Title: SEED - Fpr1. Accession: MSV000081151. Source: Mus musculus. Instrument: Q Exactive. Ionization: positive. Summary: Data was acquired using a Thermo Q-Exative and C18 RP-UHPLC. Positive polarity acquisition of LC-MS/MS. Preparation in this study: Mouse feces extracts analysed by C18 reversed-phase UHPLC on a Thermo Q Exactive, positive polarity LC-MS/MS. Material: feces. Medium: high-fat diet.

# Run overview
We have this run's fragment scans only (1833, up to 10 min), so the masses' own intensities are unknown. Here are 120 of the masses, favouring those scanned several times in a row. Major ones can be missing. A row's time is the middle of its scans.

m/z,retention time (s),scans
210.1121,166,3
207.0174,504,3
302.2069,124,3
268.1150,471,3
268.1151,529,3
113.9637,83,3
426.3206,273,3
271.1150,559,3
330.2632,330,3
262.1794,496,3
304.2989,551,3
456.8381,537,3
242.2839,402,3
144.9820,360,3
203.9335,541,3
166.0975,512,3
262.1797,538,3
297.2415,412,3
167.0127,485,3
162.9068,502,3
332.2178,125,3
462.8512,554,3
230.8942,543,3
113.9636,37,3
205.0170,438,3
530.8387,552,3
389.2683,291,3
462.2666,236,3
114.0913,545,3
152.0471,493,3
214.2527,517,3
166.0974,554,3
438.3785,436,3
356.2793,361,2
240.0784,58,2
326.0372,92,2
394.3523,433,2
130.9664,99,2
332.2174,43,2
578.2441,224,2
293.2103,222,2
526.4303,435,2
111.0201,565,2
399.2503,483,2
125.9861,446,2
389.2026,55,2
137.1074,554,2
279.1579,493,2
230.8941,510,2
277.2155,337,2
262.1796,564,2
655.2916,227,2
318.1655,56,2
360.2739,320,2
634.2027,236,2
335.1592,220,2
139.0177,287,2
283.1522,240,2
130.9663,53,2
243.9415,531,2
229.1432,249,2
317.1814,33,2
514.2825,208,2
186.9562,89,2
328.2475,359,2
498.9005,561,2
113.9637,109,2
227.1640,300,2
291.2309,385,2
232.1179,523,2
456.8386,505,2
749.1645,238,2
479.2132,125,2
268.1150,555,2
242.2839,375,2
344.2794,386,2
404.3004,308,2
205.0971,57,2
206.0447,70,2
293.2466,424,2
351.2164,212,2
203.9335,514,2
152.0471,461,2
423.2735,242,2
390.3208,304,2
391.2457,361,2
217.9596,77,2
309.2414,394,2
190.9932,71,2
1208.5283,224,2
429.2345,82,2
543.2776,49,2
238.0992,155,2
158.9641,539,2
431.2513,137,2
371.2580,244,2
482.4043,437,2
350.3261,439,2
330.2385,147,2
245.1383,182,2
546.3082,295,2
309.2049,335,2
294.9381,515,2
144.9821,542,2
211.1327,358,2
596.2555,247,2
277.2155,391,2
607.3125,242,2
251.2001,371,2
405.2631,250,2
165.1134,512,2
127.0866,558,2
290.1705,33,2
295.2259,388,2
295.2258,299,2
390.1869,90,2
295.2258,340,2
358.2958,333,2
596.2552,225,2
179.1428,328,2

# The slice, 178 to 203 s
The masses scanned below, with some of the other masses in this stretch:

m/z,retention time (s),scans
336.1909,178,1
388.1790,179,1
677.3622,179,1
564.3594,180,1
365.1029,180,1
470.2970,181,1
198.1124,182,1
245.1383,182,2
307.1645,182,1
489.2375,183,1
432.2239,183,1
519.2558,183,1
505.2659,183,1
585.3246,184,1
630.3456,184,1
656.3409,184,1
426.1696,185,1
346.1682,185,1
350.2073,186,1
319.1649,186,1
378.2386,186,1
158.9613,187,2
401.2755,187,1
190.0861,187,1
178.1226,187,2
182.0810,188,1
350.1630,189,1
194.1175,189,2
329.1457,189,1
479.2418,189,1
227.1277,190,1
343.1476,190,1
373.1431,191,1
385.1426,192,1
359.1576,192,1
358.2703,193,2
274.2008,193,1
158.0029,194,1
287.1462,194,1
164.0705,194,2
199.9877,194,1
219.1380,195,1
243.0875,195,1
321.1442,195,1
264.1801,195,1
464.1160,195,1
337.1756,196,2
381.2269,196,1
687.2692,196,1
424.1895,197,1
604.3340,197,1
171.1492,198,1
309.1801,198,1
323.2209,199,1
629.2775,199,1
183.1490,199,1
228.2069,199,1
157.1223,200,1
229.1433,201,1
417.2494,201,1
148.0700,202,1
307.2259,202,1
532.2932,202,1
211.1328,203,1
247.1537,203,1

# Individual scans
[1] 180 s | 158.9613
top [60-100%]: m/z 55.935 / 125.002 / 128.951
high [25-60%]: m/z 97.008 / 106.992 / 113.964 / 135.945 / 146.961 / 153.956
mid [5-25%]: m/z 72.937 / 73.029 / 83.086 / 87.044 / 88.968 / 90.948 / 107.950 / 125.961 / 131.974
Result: Likely salt cluster ion. Estimated probability 0.80.

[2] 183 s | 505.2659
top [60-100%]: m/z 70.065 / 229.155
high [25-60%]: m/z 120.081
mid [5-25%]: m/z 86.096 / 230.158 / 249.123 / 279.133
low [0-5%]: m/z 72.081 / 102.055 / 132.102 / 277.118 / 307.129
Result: Ion C25H37N4O7+, likely [M+H]+ of C25H36N4O7; structure open. Estimated probability 0.80.
Peaks:
70.065 C4H8N+
86.096 C5H12N+
120.081 C8H10N+
229.155 C11H21N2O3+
249.123 C13H17N2O3+
279.133 C14H19N2O4+

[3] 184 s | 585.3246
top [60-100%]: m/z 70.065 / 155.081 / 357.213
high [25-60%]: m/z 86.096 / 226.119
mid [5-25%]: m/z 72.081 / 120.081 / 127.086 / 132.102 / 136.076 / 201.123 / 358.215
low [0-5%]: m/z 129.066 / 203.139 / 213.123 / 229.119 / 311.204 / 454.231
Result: Ion C26H45N6O9+, likely [M+H]+ of C26H44N6O9; structure open. Estimated probability 0.89.
Peaks:
70.065 C4H8N+
72.081 C4H10N+
86.096 C5H12N+
120.081 C8H10N+
127.086 C6H11N2O+
132.102 C6H14NO2+
136.076 C8H10NO+
155.081 C7H11N2O2+
201.123 C9H17N2O3+
226.119 C10H16N3O3+

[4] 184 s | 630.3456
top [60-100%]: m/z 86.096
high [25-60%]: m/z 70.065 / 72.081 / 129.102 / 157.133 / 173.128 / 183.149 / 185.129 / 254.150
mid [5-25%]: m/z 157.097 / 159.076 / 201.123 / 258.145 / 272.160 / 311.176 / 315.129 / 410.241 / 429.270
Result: Fragments with one fitting formula: 173.128 C8H17N2O2+, 159.076 C6H11N2O3+, 157.133 C8H17N2O+, 157.097 C7H13N2O2+, 86.096 C5H12N+, 72.081 C4H10N+, 70.065 C4H8N+.

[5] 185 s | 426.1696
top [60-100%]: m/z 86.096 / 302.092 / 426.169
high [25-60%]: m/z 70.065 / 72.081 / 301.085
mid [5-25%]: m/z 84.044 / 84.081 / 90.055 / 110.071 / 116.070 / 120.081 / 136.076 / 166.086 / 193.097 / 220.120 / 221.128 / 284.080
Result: Fragments with one fitting formula: 166.086 C9H12NO2+, 136.076 C8H10NO+, 120.081 C8H10N+, 116.070 C5H10NO2+, 110.071 C5H8N3+, 90.055 C3H8NO2+, 86.096 C5H12N+, 84.081 C5H10N+, 84.044 C4H6NO+, 72.081 C4H10N+, 70.065 C4H8N+. Formula candidates: C19H28N3O6S+, score 0.08.

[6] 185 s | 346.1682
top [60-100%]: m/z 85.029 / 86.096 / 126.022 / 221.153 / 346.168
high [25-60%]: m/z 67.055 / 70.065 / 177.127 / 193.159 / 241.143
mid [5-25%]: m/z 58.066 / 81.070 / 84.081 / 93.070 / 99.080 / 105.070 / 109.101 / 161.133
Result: Tentative composition C16H28NO5S+. This ion alone may not settle the call. Estimated probability 0.81.
Peaks:
58.066 C3H8N+
67.055 C5H7+
70.065 C4H8N+
81.070 C6H9+
84.081 C5H10N+
85.029 C4H5O2+
86.096 C5H12N+
93.070 C7H9+
99.080 C6H11O+
105.070 C8H9+
109.101 C8H13+
126.022 C2H8NO3S+
161.133 C12H17+ (loss of C4H11NO5S)
177.127 C12H17O+ (loss of C4H11NO4S)
193.159 C13H21O+ (loss of C3H7NO4S)
221.153 C14H21O2+ (loss of C2H7NO3S)
241.143 C13H21O4+ (loss of C3H7NOS)
346.168 C16H28NO5S+ (precursor)

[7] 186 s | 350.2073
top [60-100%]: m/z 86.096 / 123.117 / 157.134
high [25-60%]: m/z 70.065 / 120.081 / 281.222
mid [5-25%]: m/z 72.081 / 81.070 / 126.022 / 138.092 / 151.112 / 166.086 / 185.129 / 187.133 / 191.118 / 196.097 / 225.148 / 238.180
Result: Tentatively Ala-Leu-Phe, CC(C)CC(NC(=O)C(C)N)C(=O)NC(Cc1ccccc1)C(=O)O or a related isomer (C18H27N3O4, [M+H]+). Estimated probability 0.52.
Ranked candidates for C18H27N3O4 [M+H]+:
Ala-Leu-Phe, CC(C)CC(NC(=O)C(C)N)C(=O)NC(Cc1ccccc1)C(=O)O 5%
Ala-Phe-Leu, CC(C)CC(NC(=O)C(Cc1ccccc1)NC(=O)C(C)N)C(=O)O 4%
Leu-Ala-Phe, CC(C)CC(N)C(=O)NC(C)C(=O)NC(Cc1ccccc1)C(=O)O 3%
other 88%
Peaks:
70.065 C4H8N+
72.081 C4H10N+
81.070 C6H9+
86.096 C5H12N+
120.081 C8H10N+
123.117 C9H15+
138.092 C8H12NO+
151.112 C10H15O+ (loss of C8H13N3O3)
157.134 C8H17N2O+ (loss of C10H11NO3)
166.086 C9H12NO2+ (loss of C9H16N2O2)
185.129 C9H17N2O2+ (loss of C9H11NO2)
187.133 C10H19O3+ (loss of C8H9N3O)
191.118 C11H15N2O+ (loss of C7H13NO3)
196.097 C10H14NO3+ (loss of C8H14N2O)
225.148 C13H21O3+ (loss of C5H7N3O)
238.180 C14H24NO2+ (loss of C4H4N2O2)

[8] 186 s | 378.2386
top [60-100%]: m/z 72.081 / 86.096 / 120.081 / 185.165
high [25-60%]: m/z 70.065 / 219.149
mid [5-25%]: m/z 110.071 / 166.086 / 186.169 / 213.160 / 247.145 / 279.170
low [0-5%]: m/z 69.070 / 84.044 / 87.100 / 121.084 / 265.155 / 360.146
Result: Ion C20H32N3O4+, likely [M+H]+ of C20H31N3O4; structure open. Estimated probability 0.98.
Ranked candidates for C20H31N3O4 [M+H]+:
Val-Leu-Phe, CC(C)CC(NC(=O)C(N)C(C)C)C(=O)NC(Cc1ccccc1)C(=O)O 19%
Val-Ile-Phe, CCC(C)C(NC(=O)C(N)C(C)C)C(=O)NC(Cc1ccccc1)C(=O)O 8%
other 73%
Peaks:
70.065 C4H8N+
72.081 C4H10N+
84.044 C4H6NO+
86.096 C5H12N+
110.071 C5H8N3+
120.081 C8H10N+
166.086 C9H12NO2+
185.165 C10H21N2O+ (loss of C10H11NO3)
213.160 C11H21N2O2+ (loss of C9H11NO2)
219.149 C13H19N2O+ (loss of C7H13NO3)
247.145 C14H19N2O2+ (loss of C6H13NO2)
279.170 C15H23N2O3+ (loss of C5H9NO)

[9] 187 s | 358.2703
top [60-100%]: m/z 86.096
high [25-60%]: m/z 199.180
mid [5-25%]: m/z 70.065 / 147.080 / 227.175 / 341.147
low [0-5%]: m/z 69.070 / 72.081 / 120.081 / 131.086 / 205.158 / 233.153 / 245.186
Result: Ion C18H36N3O4+, likely [M+H]+ of C18H35N3O4; structure open. Estimated probability 0.97.
Ranked candidates for C18H35N3O4 [M+H]+:
Leu-leu-leu, CC(C)CC(N)C(=O)NC(CC(C)C)C(=O)NC(CC(C)C)C(=O)O 15%
Ile-Ile-Ile, CCC(C)C(N)C(=O)NC(C(=O)NC(C(=O)O)C(C)CC)C(C)CC 4%
other 81%
Peaks:
70.065 C4H8N+
86.096 C5H12N+
147.080 C10H11O+
199.180 C11H23N2O+ (loss of C7H13NO3)
227.175 C12H23N2O2+ (loss of C6H13NO2)
245.186 C12H25N2O3+ (loss of C6H11NO)

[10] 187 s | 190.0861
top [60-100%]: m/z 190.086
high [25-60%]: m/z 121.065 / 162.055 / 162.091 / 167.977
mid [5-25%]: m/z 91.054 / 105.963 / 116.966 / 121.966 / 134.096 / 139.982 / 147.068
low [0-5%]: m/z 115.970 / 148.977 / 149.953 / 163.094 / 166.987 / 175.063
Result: Tentative composition C11H12NO2+. This scan alone may not settle the call. Estimated probability 0.69.
Peaks:
91.054 C7H7+ (loss of C4H5NO2)
121.065 C8H9O+ (loss of C3H3NO)
134.096 C9H12N+ (loss of C2O2)
147.068 C9H9NO+•
162.055 C9H8NO2+ (loss of C2H4)
162.091 C10H12NO+ (loss of CO)
190.086 C11H12NO2+ (precursor)

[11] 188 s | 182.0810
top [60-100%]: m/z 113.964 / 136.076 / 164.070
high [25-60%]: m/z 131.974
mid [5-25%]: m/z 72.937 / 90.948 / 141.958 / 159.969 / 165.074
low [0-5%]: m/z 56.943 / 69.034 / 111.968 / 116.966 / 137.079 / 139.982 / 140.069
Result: Tentative composition C9H12NO3+. Estimated probability 0.68.
Ranked candidates for C9H11NO3 [M+H]+:
Tyrosine, NC(Cc1ccc(O)cc1)C(=O)O 12%
other 88%
Peaks:
136.076 C8H10NO+ (loss of CH2O2)
164.070 C9H10NO2+ (loss of H2O)

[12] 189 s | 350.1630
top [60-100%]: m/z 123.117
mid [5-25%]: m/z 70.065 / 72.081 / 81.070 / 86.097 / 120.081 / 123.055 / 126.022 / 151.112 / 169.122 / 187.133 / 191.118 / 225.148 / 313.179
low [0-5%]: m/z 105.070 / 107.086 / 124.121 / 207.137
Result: Fragments with one fitting formula: 169.122 C10H17O2+, 151.112 C10H15O+, 123.117 C9H15+, 123.055 C6H7N2O+, 120.081 C8H10N+, 86.097 C5H12N+, 81.070 C6H9+, 72.081 C4H10N+, 70.065 C4H8N+. Formula candidates: C15H28NO6S+, score 0.26.

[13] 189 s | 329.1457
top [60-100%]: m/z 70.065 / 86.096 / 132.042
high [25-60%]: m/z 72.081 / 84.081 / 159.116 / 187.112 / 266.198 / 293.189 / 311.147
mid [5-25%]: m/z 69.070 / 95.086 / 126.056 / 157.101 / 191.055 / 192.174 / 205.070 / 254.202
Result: Fragments with one fitting formula: 159.116 C12H15+, 157.101 C12H13+, 95.086 C7H11+, 86.096 C5H12N+, 84.081 C5H10N+, 72.081 C4H10N+, 70.065 C4H8N+, 69.070 C5H9+.

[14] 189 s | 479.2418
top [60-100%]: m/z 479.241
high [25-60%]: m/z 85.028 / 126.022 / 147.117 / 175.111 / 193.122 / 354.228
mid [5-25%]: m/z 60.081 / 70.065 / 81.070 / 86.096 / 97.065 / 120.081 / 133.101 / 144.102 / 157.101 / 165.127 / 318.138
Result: Formula candidates: C21H39N2O8S+, score 0.79. Under C21H39N2O8S+: fragment formulas: 354.228 C19H32NO5+, 318.138 C14H24NO5S+, 193.122 C12H17O2+, 175.111 C12H15O+, 165.127 C11H17O+, 157.101 C12H13+, 147.117 C11H15+, 144.102 C7H14NO2+, 133.101 C10H13+, 126.022 C2H8NO3S+, 120.081 C8H10N+, 97.065 C6H9O+, 86.096 C5H12N+, 85.028 C4H5O2+, 81.070 C6H9+, 70.065 C4H8N+, 60.081 C3H10N+.

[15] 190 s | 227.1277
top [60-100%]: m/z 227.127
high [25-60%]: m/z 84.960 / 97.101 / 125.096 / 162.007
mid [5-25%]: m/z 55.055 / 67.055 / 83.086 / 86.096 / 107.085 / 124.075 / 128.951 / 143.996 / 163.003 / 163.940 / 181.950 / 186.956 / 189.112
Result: Fragments with one fitting formula: 125.096 C8H13O+, 107.085 C8H11+, 97.101 C7H13+, 86.096 C5H12N+, 83.086 C6H11+, 67.055 C5H7+, 55.055 C4H7+.

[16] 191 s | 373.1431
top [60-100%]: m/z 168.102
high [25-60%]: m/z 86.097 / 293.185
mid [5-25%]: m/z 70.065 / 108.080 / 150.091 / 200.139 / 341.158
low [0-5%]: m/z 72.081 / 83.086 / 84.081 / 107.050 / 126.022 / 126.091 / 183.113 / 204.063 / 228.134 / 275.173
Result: Fragments with one fitting formula: 150.091 C9H12NO+, 108.080 C7H10N+, 86.097 C5H12N+, 70.065 C4H8N+.

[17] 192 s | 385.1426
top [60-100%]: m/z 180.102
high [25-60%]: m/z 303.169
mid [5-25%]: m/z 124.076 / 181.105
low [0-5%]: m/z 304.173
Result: Fragments with one fitting formula: 124.076 C7H10NO+. Formula candidates: C17H25N2O6S+, score 0.30.

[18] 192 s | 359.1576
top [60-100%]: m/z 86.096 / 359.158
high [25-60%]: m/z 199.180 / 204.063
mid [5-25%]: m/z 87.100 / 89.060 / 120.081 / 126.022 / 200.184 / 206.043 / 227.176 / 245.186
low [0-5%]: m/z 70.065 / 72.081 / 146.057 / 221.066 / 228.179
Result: Ion C17H24N2NaO5+, likely [M+Na]+ of C17H24N2O5; structure open. Estimated probability 0.78.
Peaks:
72.081 C4H10N+
86.096 C5H12N+
120.081 C8H10N+
204.063 C9H11NNaO3+ (loss of C8H13NO2)
206.043 C8H9NNaO4+ (loss of C9H15NO)
359.158 C17H24N2NaO5+ (precursor)

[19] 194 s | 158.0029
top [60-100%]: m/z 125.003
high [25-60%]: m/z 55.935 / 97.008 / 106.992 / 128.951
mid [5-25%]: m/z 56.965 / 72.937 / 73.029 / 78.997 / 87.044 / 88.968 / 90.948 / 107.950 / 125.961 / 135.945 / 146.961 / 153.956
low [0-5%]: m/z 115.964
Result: Unassigned.

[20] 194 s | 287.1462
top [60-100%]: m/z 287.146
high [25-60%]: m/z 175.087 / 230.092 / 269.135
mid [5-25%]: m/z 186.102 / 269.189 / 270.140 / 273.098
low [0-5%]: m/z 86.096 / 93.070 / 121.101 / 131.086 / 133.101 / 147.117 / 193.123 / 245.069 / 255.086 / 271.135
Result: Tentative composition C12H24NaO6+.

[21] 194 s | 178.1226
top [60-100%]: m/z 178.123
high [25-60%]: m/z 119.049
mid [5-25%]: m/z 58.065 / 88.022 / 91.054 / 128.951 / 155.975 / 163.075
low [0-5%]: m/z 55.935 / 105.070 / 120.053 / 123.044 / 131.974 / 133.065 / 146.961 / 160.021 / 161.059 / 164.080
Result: Ion C11H16NO+, likely [M+H]+ of C11H15NO; structure open. This scan alone may not settle the call. Estimated probability 0.89.
Peaks:
58.065 C3H8N+ (loss of C8H8O)
91.054 C7H7+ (loss of C4H9NO)
119.049 C8H7O+ (loss of C3H9N)
178.123 C11H16NO+ (precursor)

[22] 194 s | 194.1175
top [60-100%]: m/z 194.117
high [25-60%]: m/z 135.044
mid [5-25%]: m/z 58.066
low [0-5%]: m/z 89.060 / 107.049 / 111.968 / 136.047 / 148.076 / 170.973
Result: Tentatively (4-carboxyphenyl)methyl-trimethylazanium, C[N+](C)(C)Cc1ccc(C(=O)O)cc1 (C11H16NO2, [M]+). Estimated probability 0.57.
Ranked candidates for C11H16NO2 [M]+:
(4-carboxyphenyl)methyl-trimethylazanium, C[N+](C)(C)Cc1ccc(C(=O)O)cc1 57%
(3-carboxyphenyl)methyl-trimethylazanium, C[N+](C)(C)Cc1cccc(C(=O)O)c1 6%
other 37%
Peaks:
58.066 C3H8N+ (loss of C8H8O2)
107.049 C7H7O+ (loss of C4H9NO)
135.044 C8H7O2+ (loss of C3H9N)
148.076 C9H10NO+ (loss of C2H6O)
194.117 C11H16NO2+ (precursor)

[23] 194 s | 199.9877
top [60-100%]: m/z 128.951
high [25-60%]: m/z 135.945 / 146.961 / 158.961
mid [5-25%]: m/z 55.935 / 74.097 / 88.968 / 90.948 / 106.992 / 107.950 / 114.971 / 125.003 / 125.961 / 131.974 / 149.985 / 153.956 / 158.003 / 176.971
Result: Likely inorganic or metal-containing ion. Estimated probability 0.80.

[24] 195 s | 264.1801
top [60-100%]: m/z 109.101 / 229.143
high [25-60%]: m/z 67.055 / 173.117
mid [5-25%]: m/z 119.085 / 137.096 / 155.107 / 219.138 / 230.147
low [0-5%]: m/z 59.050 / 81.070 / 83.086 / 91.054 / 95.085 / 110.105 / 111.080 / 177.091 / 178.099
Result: A weak lead: MG 9:1;O, C12H22O5, [M+NH4]+. Estimated probability 0.56.
Peaks:
67.055 C5H7+
95.085 C7H11+
109.101 C8H13+
119.085 C9H11+
137.096 C9H13O+
155.107 C9H15O2+
173.117 C9H17O3+ (loss of C3H9NO2)
229.143 C12H21O4+ (loss of H2O + NH3)

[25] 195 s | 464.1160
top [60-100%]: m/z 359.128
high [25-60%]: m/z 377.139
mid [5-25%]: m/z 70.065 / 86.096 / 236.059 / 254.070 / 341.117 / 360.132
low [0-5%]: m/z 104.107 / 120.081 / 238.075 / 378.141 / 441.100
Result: Fragments with one fitting formula: 86.096 C5H12N+, 70.065 C4H8N+. Formula candidates: C25H22NO6S+, score 0.36.

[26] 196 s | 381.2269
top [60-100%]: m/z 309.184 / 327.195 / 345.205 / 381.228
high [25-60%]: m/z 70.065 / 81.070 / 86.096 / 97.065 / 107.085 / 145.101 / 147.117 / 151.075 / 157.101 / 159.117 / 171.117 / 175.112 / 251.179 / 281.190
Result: Losses from the precursor: 2 H2O to 345.205, 3 H2O to 327.195. Fragments with one fitting formula: 171.117 C13H15+, 159.117 C12H15+, 157.101 C12H13+, 147.117 C11H15+, 145.101 C11H13+, 107.085 C8H11+, 97.065 C6H9O+, 86.096 C5H12N+, 81.070 C6H9+, 70.065 C4H8N+.

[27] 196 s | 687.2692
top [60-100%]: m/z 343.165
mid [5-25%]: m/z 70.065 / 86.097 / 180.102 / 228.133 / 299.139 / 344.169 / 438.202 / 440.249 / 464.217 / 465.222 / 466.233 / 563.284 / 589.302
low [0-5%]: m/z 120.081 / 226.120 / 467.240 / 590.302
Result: Fragments with one fitting formula: 86.097 C5H12N+, 70.065 C4H8N+. Formula candidates: C33H43N4O10S+, score 0.11.

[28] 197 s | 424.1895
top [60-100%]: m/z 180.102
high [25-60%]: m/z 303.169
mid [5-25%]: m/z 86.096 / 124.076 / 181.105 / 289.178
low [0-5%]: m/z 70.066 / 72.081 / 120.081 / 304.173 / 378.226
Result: Fragments with one fitting formula: 124.076 C7H10NO+, 86.096 C5H12N+. Formula candidates: C20H30N3O5S+, score 0.45.

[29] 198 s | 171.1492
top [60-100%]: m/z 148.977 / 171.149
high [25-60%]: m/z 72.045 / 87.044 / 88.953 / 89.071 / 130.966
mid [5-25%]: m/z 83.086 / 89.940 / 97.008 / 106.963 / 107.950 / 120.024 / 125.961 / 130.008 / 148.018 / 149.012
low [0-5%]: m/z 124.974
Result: Ion C9H19N2O+, likely [M+H]+ of C9H18N2O; structure open. Some main peaks are unassigned, so the spectrum may be mixed.

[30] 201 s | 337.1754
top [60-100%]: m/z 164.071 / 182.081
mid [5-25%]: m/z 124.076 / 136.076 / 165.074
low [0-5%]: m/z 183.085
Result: Elutes with scan 18, and the two masses fit one molecule, C17H24N2O5, as [M+Na]+ there and [M+H]+ here. The ion is then C17H25N2O5+.
Peaks:
124.076 C7H10NO+
136.076 C8H10NO+
164.071 C9H10NO2+ (loss of C8H15NO3)
182.081 C9H12NO3+ (loss of C8H13NO2)

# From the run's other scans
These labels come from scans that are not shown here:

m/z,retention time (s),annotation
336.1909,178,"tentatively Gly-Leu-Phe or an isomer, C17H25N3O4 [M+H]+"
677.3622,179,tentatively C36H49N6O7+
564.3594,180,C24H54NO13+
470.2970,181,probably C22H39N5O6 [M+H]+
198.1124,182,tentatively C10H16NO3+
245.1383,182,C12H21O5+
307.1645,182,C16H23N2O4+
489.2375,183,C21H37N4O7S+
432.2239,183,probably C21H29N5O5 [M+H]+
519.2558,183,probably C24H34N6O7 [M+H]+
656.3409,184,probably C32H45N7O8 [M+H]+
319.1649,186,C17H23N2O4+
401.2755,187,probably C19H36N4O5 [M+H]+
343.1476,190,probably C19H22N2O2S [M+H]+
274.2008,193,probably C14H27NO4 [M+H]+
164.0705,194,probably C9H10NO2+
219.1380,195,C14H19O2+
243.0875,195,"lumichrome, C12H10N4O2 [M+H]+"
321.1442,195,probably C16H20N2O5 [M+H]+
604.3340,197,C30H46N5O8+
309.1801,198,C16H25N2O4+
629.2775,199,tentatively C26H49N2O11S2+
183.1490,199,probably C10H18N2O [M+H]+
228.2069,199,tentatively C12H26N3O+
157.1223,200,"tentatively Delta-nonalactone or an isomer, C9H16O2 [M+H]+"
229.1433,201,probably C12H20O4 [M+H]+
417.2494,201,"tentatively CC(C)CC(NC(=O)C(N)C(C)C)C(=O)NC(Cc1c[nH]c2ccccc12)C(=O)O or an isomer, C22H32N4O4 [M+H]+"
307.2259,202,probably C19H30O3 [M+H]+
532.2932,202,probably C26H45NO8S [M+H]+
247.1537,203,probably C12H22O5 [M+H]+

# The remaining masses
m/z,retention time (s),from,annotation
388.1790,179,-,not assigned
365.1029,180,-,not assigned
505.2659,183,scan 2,probably C25H36N4O7 [M+H]+
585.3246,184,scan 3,probably C26H44N6O9 [M+H]+
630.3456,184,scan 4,not assigned
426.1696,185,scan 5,not assigned
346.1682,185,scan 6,tentatively C16H28NO5S+
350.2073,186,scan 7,"tentatively Ala-Leu-Phe or an isomer, C18H27N3O4 [M+H]+"
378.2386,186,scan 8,probably C20H31N3O4 [M+H]+
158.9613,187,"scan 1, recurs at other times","probably a salt cluster ion (perhaps background, or a peak's tail)"
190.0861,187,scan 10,tentatively C11H12NO2+
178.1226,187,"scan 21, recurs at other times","probably C11H15NO [M+H]+ (perhaps background, or a peak's tail)"
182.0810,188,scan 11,tentatively C9H12NO3+
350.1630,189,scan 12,not assigned
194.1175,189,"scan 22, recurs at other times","tentatively (4-carboxyphenyl)methyl-trimethylazanium, C11H16NO2 [M]+, usually a lab contaminant (perhaps background, or a peak's tail)"
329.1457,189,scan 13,not assigned
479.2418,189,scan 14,not assigned
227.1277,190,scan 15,not assigned
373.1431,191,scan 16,not assigned
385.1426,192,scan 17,not assigned
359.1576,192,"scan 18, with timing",probably [M+Na]+ of the molecule that gives 337.1756 (C17H24N2O5)
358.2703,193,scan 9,probably C18H35N3O4 [M+H]+
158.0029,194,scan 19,not assigned
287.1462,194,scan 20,tentatively C12H24NaO6+
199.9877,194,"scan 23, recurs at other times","probably an inorganic or metal-containing ion (perhaps background, or a peak's tail)"
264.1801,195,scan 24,"tentatively MG 9:1;O, C12H22O5 [M+NH4]+"
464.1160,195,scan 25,not assigned
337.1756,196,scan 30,probably C17H24N2O5 [M+H]+
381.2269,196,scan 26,not assigned
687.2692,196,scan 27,not assigned
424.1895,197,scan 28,not assigned
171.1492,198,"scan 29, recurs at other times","probably C9H18N2O [M+H]+ (the spectrum may be mixed) (perhaps background, or a peak's tail)"
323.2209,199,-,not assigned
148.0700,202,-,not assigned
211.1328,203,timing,probably [M+H-2H2O]+ of the molecule that gives 247.1537 (C12H22O5)

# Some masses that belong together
- At 196 s, 2 masses probably come from one molecule, C17H24N2O5: 337.1756 [M+H]+ and 359.1576 [M+Na]+.
- At 203 s, 2 masses probably come from one molecule, C12H22O5: 247.1537 [M+H]+ and 211.1328 [M+H-2H2O]+.